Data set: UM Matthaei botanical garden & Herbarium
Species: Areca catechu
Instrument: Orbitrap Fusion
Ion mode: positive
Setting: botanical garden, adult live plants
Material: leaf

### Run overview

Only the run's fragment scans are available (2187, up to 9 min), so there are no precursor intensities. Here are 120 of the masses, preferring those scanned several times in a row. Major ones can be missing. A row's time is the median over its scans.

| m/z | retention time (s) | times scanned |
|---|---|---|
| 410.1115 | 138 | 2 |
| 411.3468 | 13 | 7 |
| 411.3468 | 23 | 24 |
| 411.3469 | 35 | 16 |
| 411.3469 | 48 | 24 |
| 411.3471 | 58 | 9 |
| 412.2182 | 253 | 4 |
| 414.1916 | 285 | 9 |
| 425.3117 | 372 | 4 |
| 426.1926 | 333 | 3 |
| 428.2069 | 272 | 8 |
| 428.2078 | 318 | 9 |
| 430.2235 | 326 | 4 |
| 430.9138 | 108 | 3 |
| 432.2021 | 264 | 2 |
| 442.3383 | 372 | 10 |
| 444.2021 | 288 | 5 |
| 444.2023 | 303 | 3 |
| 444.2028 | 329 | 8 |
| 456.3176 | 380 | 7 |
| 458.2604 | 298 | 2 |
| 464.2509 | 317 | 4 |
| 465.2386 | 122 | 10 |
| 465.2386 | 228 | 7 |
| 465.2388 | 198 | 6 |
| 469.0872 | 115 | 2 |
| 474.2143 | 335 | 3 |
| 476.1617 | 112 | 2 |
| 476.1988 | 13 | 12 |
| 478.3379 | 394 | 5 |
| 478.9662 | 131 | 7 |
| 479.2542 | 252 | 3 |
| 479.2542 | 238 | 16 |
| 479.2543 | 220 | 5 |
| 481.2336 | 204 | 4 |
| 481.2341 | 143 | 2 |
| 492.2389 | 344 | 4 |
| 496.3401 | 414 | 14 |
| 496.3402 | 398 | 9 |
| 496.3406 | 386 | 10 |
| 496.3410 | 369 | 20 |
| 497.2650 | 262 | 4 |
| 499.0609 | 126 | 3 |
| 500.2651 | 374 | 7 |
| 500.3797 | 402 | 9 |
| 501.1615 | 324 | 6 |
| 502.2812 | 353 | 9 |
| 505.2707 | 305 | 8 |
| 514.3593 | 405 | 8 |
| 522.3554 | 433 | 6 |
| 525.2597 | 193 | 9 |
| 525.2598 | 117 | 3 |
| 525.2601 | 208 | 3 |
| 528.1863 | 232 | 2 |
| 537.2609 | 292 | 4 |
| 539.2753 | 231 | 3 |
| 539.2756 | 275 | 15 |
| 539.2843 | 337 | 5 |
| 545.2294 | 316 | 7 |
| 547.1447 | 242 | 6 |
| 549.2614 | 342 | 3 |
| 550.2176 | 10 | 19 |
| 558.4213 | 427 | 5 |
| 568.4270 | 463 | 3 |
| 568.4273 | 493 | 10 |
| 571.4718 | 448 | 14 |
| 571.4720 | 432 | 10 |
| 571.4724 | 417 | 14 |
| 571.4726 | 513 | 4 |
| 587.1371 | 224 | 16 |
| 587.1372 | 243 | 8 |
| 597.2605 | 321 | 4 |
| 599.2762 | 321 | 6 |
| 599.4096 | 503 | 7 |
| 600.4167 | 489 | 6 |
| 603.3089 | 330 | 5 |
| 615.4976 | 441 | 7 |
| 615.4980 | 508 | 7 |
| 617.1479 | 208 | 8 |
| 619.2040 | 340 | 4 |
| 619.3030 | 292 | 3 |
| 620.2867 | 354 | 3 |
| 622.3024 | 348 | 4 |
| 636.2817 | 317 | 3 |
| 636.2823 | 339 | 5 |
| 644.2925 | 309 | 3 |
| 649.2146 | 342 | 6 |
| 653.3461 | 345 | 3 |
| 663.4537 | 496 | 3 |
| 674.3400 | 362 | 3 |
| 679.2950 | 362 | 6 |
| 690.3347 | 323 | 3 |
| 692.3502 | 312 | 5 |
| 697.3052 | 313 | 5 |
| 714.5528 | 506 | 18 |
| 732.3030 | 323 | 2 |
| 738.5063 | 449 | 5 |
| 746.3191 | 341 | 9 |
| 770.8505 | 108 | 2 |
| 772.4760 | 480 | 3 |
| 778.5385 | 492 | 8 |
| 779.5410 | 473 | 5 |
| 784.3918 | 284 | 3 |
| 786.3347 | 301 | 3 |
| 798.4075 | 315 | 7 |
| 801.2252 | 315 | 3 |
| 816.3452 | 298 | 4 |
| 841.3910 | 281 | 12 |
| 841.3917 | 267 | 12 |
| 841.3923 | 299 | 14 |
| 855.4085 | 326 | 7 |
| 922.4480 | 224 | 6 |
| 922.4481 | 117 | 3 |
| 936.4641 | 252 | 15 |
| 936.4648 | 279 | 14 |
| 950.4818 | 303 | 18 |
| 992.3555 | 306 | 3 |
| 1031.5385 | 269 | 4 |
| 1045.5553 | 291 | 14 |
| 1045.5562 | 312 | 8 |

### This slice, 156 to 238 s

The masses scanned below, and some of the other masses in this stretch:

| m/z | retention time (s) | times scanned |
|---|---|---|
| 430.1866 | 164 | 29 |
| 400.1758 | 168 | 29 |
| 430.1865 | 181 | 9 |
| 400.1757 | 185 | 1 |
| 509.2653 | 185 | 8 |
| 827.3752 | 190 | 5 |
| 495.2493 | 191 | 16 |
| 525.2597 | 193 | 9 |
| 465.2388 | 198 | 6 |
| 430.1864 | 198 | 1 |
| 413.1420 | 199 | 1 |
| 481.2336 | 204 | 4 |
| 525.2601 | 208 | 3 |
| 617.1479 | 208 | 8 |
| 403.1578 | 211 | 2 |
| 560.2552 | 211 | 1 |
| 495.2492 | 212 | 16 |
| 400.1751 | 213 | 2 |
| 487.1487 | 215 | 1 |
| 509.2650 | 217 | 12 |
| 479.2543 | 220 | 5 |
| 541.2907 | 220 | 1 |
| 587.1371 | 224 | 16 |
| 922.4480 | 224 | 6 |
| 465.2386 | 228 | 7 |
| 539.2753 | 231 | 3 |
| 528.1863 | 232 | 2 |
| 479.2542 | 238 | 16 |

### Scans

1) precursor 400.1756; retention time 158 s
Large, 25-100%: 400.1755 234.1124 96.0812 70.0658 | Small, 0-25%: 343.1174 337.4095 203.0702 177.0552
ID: Formula C22H25NO6 ([M+H]+), rings plus double bonds: 11. No structure assigned.
Fragment ions: 70.0658 C4H8N+; 96.0812 C6H10N+; 177.0552 C10H9O3+; 203.0702 C12H11O3+ (loss of C10H15NO3); 234.1124 C13H16NO3+ (loss of C9H10O3); 400.1755 C22H26NO6+ (precursor)

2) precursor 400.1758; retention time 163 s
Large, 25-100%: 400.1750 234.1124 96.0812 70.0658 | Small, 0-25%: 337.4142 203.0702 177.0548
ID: C22H26NO6+ fits the precursor's mass; [M+H]+ of C22H25NO6. Structure not assigned.
Fragment ions: 70.0658 C4H8N+; 96.0812 C6H10N+; 177.0548 C10H9O3+; 203.0702 C12H11O3+ (loss of C10H15NO3); 234.1124 C13H16NO3+ (loss of C9H10O3); 400.1750 C22H26NO6+ (precursor)

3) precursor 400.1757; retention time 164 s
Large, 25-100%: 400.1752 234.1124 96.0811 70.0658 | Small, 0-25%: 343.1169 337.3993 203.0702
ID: Level 4: C22H25NO6 | [M+H]+.
Fragment ions: 70.0658 C4H8N+; 96.0811 C6H10N+; 203.0702 C12H11O3+ (loss of C10H15NO3); 234.1124 C13H16NO3+ (loss of C9H10O3); 400.1752 C22H26NO6+ (precursor)

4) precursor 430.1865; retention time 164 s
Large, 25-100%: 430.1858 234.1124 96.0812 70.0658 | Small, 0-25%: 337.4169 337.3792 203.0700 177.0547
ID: C23H28NO7+ fits the precursor's mass; [M+H]+ of C23H27NO7. Structure not assigned.
Fragment ions: 70.0658 C4H8N+; 96.0812 C6H10N+; 177.0547 C10H9O3+; 203.0700 C12H11O3+; 234.1124 C13H16NO3+ (loss of C10H12O4); 430.1858 C23H28NO7+ (precursor)

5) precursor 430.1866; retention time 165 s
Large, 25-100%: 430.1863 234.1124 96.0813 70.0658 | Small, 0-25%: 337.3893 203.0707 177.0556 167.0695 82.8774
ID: Tentative formulas, best first: C23H28NO7+, score 0.81. The first would be C23H27NO7 as [M+H]+. If C23H28NO7+: assigned product ions: 234.1124 C13H16NO3+, 203.0707 C12H11O3+, 177.0556 C10H9O3+, 96.0813 C6H10N+, 70.0658 C4H8N+. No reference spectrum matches.

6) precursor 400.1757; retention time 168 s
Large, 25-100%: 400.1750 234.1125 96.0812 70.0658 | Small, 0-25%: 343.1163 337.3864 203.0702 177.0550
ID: Formula C22H25NO6 ([M+H]+), rings plus double bonds: 11. No structure assigned.
Fragment ions: 70.0658 C4H8N+; 96.0812 C6H10N+; 177.0550 C10H9O3+; 203.0702 C12H11O3+ (loss of C10H15NO3); 234.1125 C13H16NO3+ (loss of C9H10O3); 400.1750 C22H26NO6+ (precursor)

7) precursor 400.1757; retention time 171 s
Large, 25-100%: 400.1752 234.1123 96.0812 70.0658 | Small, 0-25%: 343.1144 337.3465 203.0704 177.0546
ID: Formula only (level 4): C22H25NO6, [M+H]+.
Fragment ions: 70.0658 C4H8N+; 96.0812 C6H10N+; 177.0546 C10H9O3+; 203.0704 C12H11O3+ (loss of C10H15NO3); 234.1123 C13H16NO3+ (loss of C9H10O3); 400.1752 C22H26NO6+ (precursor)

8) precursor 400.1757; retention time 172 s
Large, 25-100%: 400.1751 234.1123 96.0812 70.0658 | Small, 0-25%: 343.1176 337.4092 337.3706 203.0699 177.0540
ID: Level 4: C22H25NO6 | [M+H]+.
Fragment ions: 70.0658 C4H8N+; 96.0812 C6H10N+; 177.0540 C10H9O3+; 203.0699 C12H11O3+ (loss of C10H15NO3); 234.1123 C13H16NO3+ (loss of C9H10O3); 343.1176 C19H19O6+ (loss of C3H7N); 400.1751 C22H26NO6+ (precursor)

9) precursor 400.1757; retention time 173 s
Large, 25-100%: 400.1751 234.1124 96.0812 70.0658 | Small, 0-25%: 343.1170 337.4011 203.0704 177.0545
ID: Level 4: C22H25NO6 | [M+H]+.
Fragment ions: 70.0658 C4H8N+; 96.0812 C6H10N+; 177.0545 C10H9O3+; 203.0704 C12H11O3+ (loss of C10H15NO3); 234.1124 C13H16NO3+ (loss of C9H10O3); 400.1751 C22H26NO6+ (precursor)

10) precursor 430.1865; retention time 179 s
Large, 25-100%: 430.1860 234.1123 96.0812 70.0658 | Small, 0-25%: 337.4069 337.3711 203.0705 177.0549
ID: Formula C23H27NO7 ([M+H]+), rings plus double bonds: 11. No structure assigned.
Fragment ions: 70.0658 C4H8N+; 96.0812 C6H10N+; 177.0549 C10H9O3+; 203.0705 C12H11O3+; 234.1123 C13H16NO3+ (loss of C10H12O4); 430.1860 C23H28NO7+ (precursor)

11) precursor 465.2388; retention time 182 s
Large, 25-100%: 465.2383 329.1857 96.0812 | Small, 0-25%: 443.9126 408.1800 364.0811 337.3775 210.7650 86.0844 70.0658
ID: Ion formula C27H33N2O5+; adduct and structure open.
Fragment ions: 70.0658 C4H8N+; 96.0812 C6H10N+; 329.1857 C19H25N2O3+ (loss of C8H8O2); 408.1800 C24H26NO5+ (loss of C3H7N); 465.2383 C27H33N2O5+ (precursor)

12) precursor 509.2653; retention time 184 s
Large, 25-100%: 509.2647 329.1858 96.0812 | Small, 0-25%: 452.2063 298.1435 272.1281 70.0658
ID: Likely formula C29H36N2O6 ([M+H]+, ion C29H37N2O6+).
Fragment ions: 70.0658 C4H8N+; 96.0812 C6H10N+; 272.1281 C16H18NO3+; 298.1435 C18H20NO3+; 329.1858 C19H25N2O3+ (loss of C10H12O3); 452.2063 C26H30NO6+ (loss of C3H7N); 509.2647 C29H37N2O6+ (precursor)

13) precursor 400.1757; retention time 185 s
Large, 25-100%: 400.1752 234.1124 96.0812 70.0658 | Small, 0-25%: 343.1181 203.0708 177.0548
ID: Formula C22H25NO6 ([M+H]+), rings plus double bonds: 11. No structure assigned.
Fragment ions: 70.0658 C4H8N+; 96.0812 C6H10N+; 177.0548 C10H9O3+; 203.0708 C12H11O3+ (loss of C10H15NO3); 234.1124 C13H16NO3+ (loss of C9H10O3); 400.1752 C22H26NO6+ (precursor)

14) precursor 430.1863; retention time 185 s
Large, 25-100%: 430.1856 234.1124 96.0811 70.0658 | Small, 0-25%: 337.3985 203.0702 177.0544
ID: Formula C23H27NO7 ([M+H]+), rings plus double bonds: 11. No structure assigned.
Fragment ions: 70.0658 C4H8N+; 96.0811 C6H10N+; 177.0544 C10H9O3+; 203.0702 C12H11O3+; 234.1124 C13H16NO3+ (loss of C10H12O4); 430.1856 C23H28NO7+ (precursor)

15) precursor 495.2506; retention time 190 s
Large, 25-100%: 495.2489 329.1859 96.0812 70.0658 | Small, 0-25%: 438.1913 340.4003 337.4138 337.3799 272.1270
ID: Ion formula probably C28H35N2O6+.
Fragment ions: 70.0658 C4H8N+; 96.0812 C6H10N+; 329.1859 C19H25N2O3+ (loss of C9H10O3); 438.1913 C25H28NO6+ (loss of C3H7N); 495.2489 C28H35N2O6+ (precursor)

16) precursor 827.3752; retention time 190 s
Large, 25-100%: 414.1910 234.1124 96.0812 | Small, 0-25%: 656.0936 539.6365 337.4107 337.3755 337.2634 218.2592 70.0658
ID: Ion formula probably C46H55N2O12+.
Fragment ions: 70.0658 C4H8N+; 96.0812 C6H10N+; 234.1124 C13H16NO3+; 337.2634 C23H33N2+; 414.1910 C23H28NO6+

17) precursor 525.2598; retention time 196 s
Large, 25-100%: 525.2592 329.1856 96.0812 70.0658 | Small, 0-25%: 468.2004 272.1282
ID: Ion formula probably C29H37N2O7+.
Fragment ions: 70.0658 C4H8N+; 96.0812 C6H10N+; 272.1282 C16H18NO3+; 329.1856 C19H25N2O3+ (loss of C10H12O4); 525.2592 C29H37N2O7+ (precursor)

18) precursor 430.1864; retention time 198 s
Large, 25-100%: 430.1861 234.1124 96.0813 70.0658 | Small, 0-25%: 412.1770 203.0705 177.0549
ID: Ion formula probably C23H28NO7+. Another ion of the same compound would help confirm this.
Fragment ions: 70.0658 C4H8N+; 96.0813 C6H10N+; 203.0705 C12H11O3+; 234.1124 C13H16NO3+ (loss of C10H12O4); 412.1770 C23H26NO6+ (loss of H2O); 430.1861 C23H28NO7+ (precursor)

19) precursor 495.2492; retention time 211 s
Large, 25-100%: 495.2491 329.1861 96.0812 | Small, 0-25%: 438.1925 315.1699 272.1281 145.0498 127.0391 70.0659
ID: Ion formula probably C28H35N2O6+.
Fragment ions: 70.0659 C4H8N+; 96.0812 C6H10N+; 127.0391 C6H7O3+; 145.0498 C6H9O4+; 272.1281 C16H18NO3+; 315.1699 C18H23N2O3+ (loss of C10H12O3); 329.1861 C19H25N2O3+ (loss of C9H10O3); 438.1925 C25H28NO6+ (loss of C3H7N); 495.2491 C28H35N2O6+ (precursor)

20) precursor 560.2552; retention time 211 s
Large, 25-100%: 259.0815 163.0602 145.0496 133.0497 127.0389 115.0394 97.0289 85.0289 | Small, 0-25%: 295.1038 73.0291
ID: Likely formula C22H38O15 ([M+NH4]+, ion C22H42NO15+).
Fragment ions: 73.0291 C3H5O2+; 85.0289 C4H5O2+; 97.0289 C5H5O2+; 115.0394 C5H7O3+; 127.0389 C6H7O3+; 133.0497 C5H9O4+; 145.0496 C6H9O4+; 163.0602 C6H11O5+; 259.0815 C11H15O7+; 295.1038 C11H19O9+

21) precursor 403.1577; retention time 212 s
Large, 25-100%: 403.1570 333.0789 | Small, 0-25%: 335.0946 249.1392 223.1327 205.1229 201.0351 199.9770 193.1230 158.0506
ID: Tentatively C=CC(C)(C)OC1OC(COC2OCC(O)(CO)C2O)C(O)C(O)C1O or a related isomer (C16H28O10, [M+Na]+).
Fragment ions: 223.1327 C13H19O3+; 333.0789 C11H18NaO10+ (loss of C5H10); 335.0946 C11H20NaO10+ (loss of C5H8); 403.1570 C16H28NaO10+ (precursor)
Structure candidates for C16H28O10 [M+Na]+, most likely first: 0.12 C=CC(C)(C)OC1OC(COC2OCC(O)(CO)C2O)C(O)C(O)C1O; 0.07 Prenyl apiosyl-(1->6)-glucoside, CC(C)=CCOC1OC(COC2OCC(O)(CO)C2O)C(O)C(O)C1O; 0.05 Pentose-Hexose + C5H9, CC(C)=CCOC1OC(COC2OCC(O)C(O)C2O)C(O)C(O)C1O; 0.76 other

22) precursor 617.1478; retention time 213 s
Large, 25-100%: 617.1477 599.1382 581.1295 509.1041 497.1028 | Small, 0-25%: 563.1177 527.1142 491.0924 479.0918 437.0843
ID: Likely Vicenin 2, O=c1cc(-c2ccc(O)cc2)oc2c(C3OC(CO)C(O)C(O)C3O)c(O)c(C3OC(CO)C(O)C(O)C3O)c(O)c12 (C27H30O15, [M+Na]+). Class: Flavonoids.
Fragment ions: 437.0843 C21H18NaO9+ (loss of C6H12O6); 599.1382 C27H28NaO14+ (loss of H2O); 617.1477 C27H30NaO15+ (precursor)
Structure candidates for C27H30O15 [M+Na]+, most likely first: 0.82 Vicenin 2, O=c1cc(-c2ccc(O)cc2)oc2c(C3OC(CO)C(O)C(O)C3O)c(O)c(C3OC(CO)C(O)C(O)C3O)c(O)c12; 0.04 O=c1c(-c2ccc(O)cc2)coc2c(C3OC(CO)C(O)C(O)C3O)c(O)c(C3OC(CO)C(O)C(O)C3O)c(O)c12; 0.14 other

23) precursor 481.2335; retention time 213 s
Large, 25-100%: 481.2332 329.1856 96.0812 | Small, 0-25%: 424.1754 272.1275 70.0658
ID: Likely formula C27H32N2O6 ([M+H]+, ion C27H33N2O6+).
Fragment ions: 70.0658 C4H8N+; 96.0812 C6H10N+; 329.1856 C19H25N2O3+ (loss of C8H8O3); 424.1754 C24H26NO6+ (loss of C3H7N); 481.2332 C27H33N2O6+ (precursor)

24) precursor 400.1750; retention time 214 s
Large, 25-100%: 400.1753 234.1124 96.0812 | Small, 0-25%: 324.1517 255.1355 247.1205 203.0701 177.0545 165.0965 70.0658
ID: Low-mass fragments fit 96.0812 C6H10N+. Formula: undetermined. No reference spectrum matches.

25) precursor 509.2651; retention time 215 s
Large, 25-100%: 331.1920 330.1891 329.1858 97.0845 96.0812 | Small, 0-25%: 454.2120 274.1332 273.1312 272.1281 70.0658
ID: Ion formula probably C29H37N2O6+. This scan alone may not settle the call.
Fragment ions: 70.0658 C4H8N+; 96.0812 C6H10N+; 272.1281 C16H18NO3+; 329.1858 C19H25N2O3+ (loss of C10H12O3); 331.1920 C20H27O4+ (loss of C9H10N2O2)

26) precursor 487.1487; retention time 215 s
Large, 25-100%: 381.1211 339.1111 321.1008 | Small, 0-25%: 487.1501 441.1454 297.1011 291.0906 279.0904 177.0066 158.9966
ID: Ion formula probably C25H24N2NaO7+. Another ion of the same compound would help confirm this.
Fragment ions: 279.0904 C18H12N2Na+; 297.1011 C18H14N2NaO+ (loss of C7H10O6); 321.1008 C20H14N2NaO+ (loss of C5H10O6); 339.1111 C20H16N2NaO2+ (loss of C5H8O5); 381.1211 C22H18N2NaO3+ (loss of C3H6O4); 487.1501 C25H24N2NaO7+ (precursor)

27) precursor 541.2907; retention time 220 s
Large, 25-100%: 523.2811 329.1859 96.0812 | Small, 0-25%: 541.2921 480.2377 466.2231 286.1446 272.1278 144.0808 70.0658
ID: Ion formula probably C30H41N2O7+.
Fragment ions: 70.0658 C4H8N+; 96.0812 C6H10N+; 144.0808 C10H10N+; 272.1278 C16H18NO3+; 286.1446 C17H20NO3+; 329.1859 C19H25N2O3+; 466.2231 C27H32NO6+ (loss of C3H9NO); 480.2377 C28H34NO6+ (loss of C2H7NO); 523.2811 C30H39N2O6+ (loss of H2O); 541.2921 C30H41N2O7+ (precursor)

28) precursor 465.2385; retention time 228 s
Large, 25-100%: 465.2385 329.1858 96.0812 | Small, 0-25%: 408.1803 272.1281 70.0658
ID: Ion formula C27H33N2O5+; adduct and structure open.
Fragment ions: 70.0658 C4H8N+; 96.0812 C6H10N+; 272.1281 C16H18NO3+ (loss of C11H15NO2); 329.1858 C19H25N2O3+ (loss of C8H8O2); 408.1803 C24H26NO5+ (loss of C3H7N); 465.2385 C27H33N2O5+ (precursor)

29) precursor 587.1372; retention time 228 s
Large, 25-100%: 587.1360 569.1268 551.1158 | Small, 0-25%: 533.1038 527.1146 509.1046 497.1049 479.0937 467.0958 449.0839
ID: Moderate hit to Schaftoside, O=c1cc(-c2ccc(O)cc2)oc2c(C3OCC(O)C(O)C3O)c(O)c(C3OC(CO)C(O)C(O)C3O)c(O)c12; C26H28O14 as [M+Na]+. The formula is firmer than the structure. Could also be Isoschaftoside (O=c1cc(-c2ccc(O)cc2)oc2c(C3OC(CO)C(O)C(O)C3O)c(O)c(C3OCC(O)C(O)C3O)c(O)c12). Class: Phenylpropanoids and polyketides > Flavonoids.
Fragment ions: 449.0839 C22H18NaO9+ (loss of C4H10O5); 467.0958 C22H20NaO10+ (loss of C4H8O4); 497.1049 C23H22NaO11+ (loss of C3H6O3); 509.1046 C24H22NaO11+ (loss of C2H6O3); 569.1268 C26H26NaO13+ (loss of H2O); 587.1360 C26H28NaO14+ (precursor)

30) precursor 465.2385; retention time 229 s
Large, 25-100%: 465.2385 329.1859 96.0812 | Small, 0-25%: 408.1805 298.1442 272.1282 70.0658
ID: Ion formula C27H33N2O5+; adduct and structure open.
Fragment ions: 70.0658 C4H8N+; 96.0812 C6H10N+; 272.1282 C16H18NO3+ (loss of C11H15NO2); 329.1859 C19H25N2O3+ (loss of C8H8O2); 408.1805 C24H26NO5+ (loss of C3H7N); 465.2385 C27H33N2O5+ (precursor)

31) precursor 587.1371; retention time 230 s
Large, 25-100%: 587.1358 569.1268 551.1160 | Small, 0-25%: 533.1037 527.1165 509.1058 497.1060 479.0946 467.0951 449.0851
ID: [M+Na]+ of C26H28O14. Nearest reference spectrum Schaftoside, O=c1cc(-c2ccc(O)cc2)oc2c(C3OCC(O)C(O)C3O)c(O)c(C3OC(CO)C(O)C(O)C3O)c(O)c12; the fit is partial, so an isomer is as likely. Ambiguous: Isoschaftoside (O=c1cc(-c2ccc(O)cc2)oc2c(C3OC(CO)C(O)C(O)C3O)c(O)c(C3OCC(O)C(O)C3O)c(O)c12) fits too. Class: Phenylpropanoids and polyketides / Flavonoids.
Fragment ions: 449.0851 C22H18NaO9+ (loss of C4H10O5); 467.0951 C22H20NaO10+ (loss of C4H8O4); 479.0946 C23H20NaO10+ (loss of C3H8O4); 497.1060 C23H22NaO11+ (loss of C3H6O3); 509.1058 C24H22NaO11+ (loss of C2H6O3); 527.1165 C24H24NaO12+ (loss of C2H4O2); 569.1268 C26H26NaO13+ (loss of H2O); 587.1358 C26H28NaO14+ (precursor)

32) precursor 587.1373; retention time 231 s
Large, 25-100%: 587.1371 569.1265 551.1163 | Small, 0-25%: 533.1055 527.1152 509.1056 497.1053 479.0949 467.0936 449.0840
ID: Formula C26H28O14, ion [M+Na]+. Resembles Schaftoside (O=c1cc(-c2ccc(O)cc2)oc2c(C3OCC(O)C(O)C3O)c(O)c(C3OC(CO)C(O)C(O)C3O)c(O)c12) but not peak for peak; possibly an isomer. Could also be Isoschaftoside (O=c1cc(-c2ccc(O)cc2)oc2c(C3OC(CO)C(O)C(O)C3O)c(O)c(C3OCC(O)C(O)C3O)c(O)c12). (Flavonoids).
Fragment ions: 449.0840 C22H18NaO9+ (loss of C4H10O5); 479.0949 C23H20NaO10+ (loss of C3H8O4); 497.1053 C23H22NaO11+ (loss of C3H6O3); 509.1056 C24H22NaO11+ (loss of C2H6O3); 527.1152 C24H24NaO12+ (loss of C2H4O2); 569.1265 C26H26NaO13+ (loss of H2O); 587.1371 C26H28NaO14+ (precursor)

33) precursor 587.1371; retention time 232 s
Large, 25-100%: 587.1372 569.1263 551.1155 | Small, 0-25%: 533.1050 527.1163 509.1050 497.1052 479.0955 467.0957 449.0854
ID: C26H28O14, [M+Na]+: Schaftoside or an isomer (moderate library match). O=c1cc(-c2ccc(O)cc2)oc2c(C3OCC(O)C(O)C3O)c(O)c(C3OC(CO)C(O)C(O)C3O)c(O)c12 Alternative with the same formula: Isoschaftoside (O=c1cc(-c2ccc(O)cc2)oc2c(C3OC(CO)C(O)C(O)C3O)c(O)c(C3OCC(O)C(O)C3O)c(O)c12). Class: Phenylpropanoids and polyketides > Flavonoids.
Fragment ions: 449.0854 C22H18NaO9+ (loss of C4H10O5); 467.0957 C22H20NaO10+ (loss of C4H8O4); 479.0955 C23H20NaO10+ (loss of C3H8O4); 497.1052 C23H22NaO11+ (loss of C3H6O3); 509.1050 C24H22NaO11+ (loss of C2H6O3); 527.1163 C24H24NaO12+ (loss of C2H4O2); 569.1263 C26H26NaO13+ (loss of H2O); 587.1372 C26H28NaO14+ (precursor)

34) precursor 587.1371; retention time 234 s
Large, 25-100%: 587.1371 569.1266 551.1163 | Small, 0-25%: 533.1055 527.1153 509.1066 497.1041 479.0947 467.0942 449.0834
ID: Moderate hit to Schaftoside, O=c1cc(-c2ccc(O)cc2)oc2c(C3OCC(O)C(O)C3O)c(O)c(C3OC(CO)C(O)C(O)C3O)c(O)c12; C26H28O14 as [M+Na]+. The formula is firmer than the structure. Ambiguous: Isoschaftoside (O=c1cc(-c2ccc(O)cc2)oc2c(C3OC(CO)C(O)C(O)C3O)c(O)c(C3OCC(O)C(O)C3O)c(O)c12) fits too. (Phenylpropanoids and polyketides / Flavonoids).
Fragment ions: 449.0834 C22H18NaO9+ (loss of C4H10O5); 467.0942 C22H20NaO10+ (loss of C4H8O4); 479.0947 C23H20NaO10+ (loss of C3H8O4); 509.1066 C24H22NaO11+ (loss of C2H6O3); 527.1153 C24H24NaO12+ (loss of C2H4O2); 569.1266 C26H26NaO13+ (loss of H2O); 587.1371 C26H28NaO14+ (precursor)

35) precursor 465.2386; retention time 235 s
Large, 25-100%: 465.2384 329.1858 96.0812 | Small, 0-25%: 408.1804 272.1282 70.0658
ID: Ion formula C27H33N2O5+; adduct and structure open.
Fragment ions: 70.0658 C4H8N+; 96.0812 C6H10N+; 272.1282 C16H18NO3+ (loss of C11H15NO2); 329.1858 C19H25N2O3+ (loss of C8H8O2); 408.1804 C24H26NO5+ (loss of C3H7N); 465.2384 C27H33N2O5+ (precursor)

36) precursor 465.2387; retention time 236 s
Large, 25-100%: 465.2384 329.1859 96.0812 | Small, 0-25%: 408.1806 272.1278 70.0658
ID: Ion formula C27H33N2O5+; adduct and structure open.
Fragment ions: 70.0658 C4H8N+; 96.0812 C6H10N+; 272.1278 C16H18NO3+ (loss of C11H15NO2); 329.1859 C19H25N2O3+ (loss of C8H8O2); 408.1806 C24H26NO5+ (loss of C3H7N); 465.2384 C27H33N2O5+ (precursor)

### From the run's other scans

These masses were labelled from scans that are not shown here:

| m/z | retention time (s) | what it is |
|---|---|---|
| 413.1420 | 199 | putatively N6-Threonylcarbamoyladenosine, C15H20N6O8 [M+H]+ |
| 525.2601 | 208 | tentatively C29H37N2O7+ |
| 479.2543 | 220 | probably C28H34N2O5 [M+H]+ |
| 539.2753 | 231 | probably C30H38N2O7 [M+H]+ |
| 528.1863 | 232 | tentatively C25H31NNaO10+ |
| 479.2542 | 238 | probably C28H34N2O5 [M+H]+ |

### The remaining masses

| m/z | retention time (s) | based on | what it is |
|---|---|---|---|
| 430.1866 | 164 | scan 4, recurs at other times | probably C23H27NO7 [M+H]+ (perhaps background, or a peak's tail) |
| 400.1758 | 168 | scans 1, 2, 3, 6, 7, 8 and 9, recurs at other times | probably C22H25NO6 [M+H]+ (perhaps background, or a peak's tail) |
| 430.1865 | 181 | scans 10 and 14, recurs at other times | probably C23H27NO7 [M+H]+ (perhaps background, or a peak's tail) |
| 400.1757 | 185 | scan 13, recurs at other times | probably C22H25NO6 [M+H]+ (perhaps background, or a peak's tail) |
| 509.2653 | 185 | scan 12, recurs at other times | probably C29H36N2O6 [M+H]+ (perhaps background, or a peak's tail) |
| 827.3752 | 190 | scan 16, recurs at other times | tentatively C46H55N2O12+ (perhaps background, or a peak's tail) |
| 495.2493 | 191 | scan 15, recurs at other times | tentatively C28H35N2O6+ (perhaps background, or a peak's tail) |
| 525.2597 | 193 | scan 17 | tentatively C29H37N2O7+ |
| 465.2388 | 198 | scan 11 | C27H33N2O5+ |
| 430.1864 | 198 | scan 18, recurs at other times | tentatively C23H28NO7+ (perhaps background, or a peak's tail) |
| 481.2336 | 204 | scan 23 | probably C27H32N2O6 [M+H]+ |
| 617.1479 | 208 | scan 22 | likely Vicenin 2, C27H30O15 [M+Na]+ |
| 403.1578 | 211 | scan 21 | tentatively C=CC(C)(C)OC1OC(COC2OCC(O)(CO)C2O)C(O)C(O)C1O or an isomer, C16H28O10 [M+Na]+ |
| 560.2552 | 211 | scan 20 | probably C22H38O15 [M+NH4]+ |
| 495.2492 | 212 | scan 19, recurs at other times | tentatively C28H35N2O6+ (perhaps background, or a peak's tail) |
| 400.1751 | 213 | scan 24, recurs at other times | no label (perhaps background, or a peak's tail) |
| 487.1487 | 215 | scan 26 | tentatively C25H24N2NaO7+ |
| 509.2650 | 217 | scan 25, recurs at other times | tentatively C29H37N2O6+ (perhaps background, or a peak's tail) |
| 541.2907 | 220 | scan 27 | tentatively C30H41N2O7+ |
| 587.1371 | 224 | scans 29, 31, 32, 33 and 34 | tentatively Schaftoside or an isomer, C26H28O14 [M+Na]+ |
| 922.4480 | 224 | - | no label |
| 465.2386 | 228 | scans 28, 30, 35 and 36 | C27H33N2O5+ |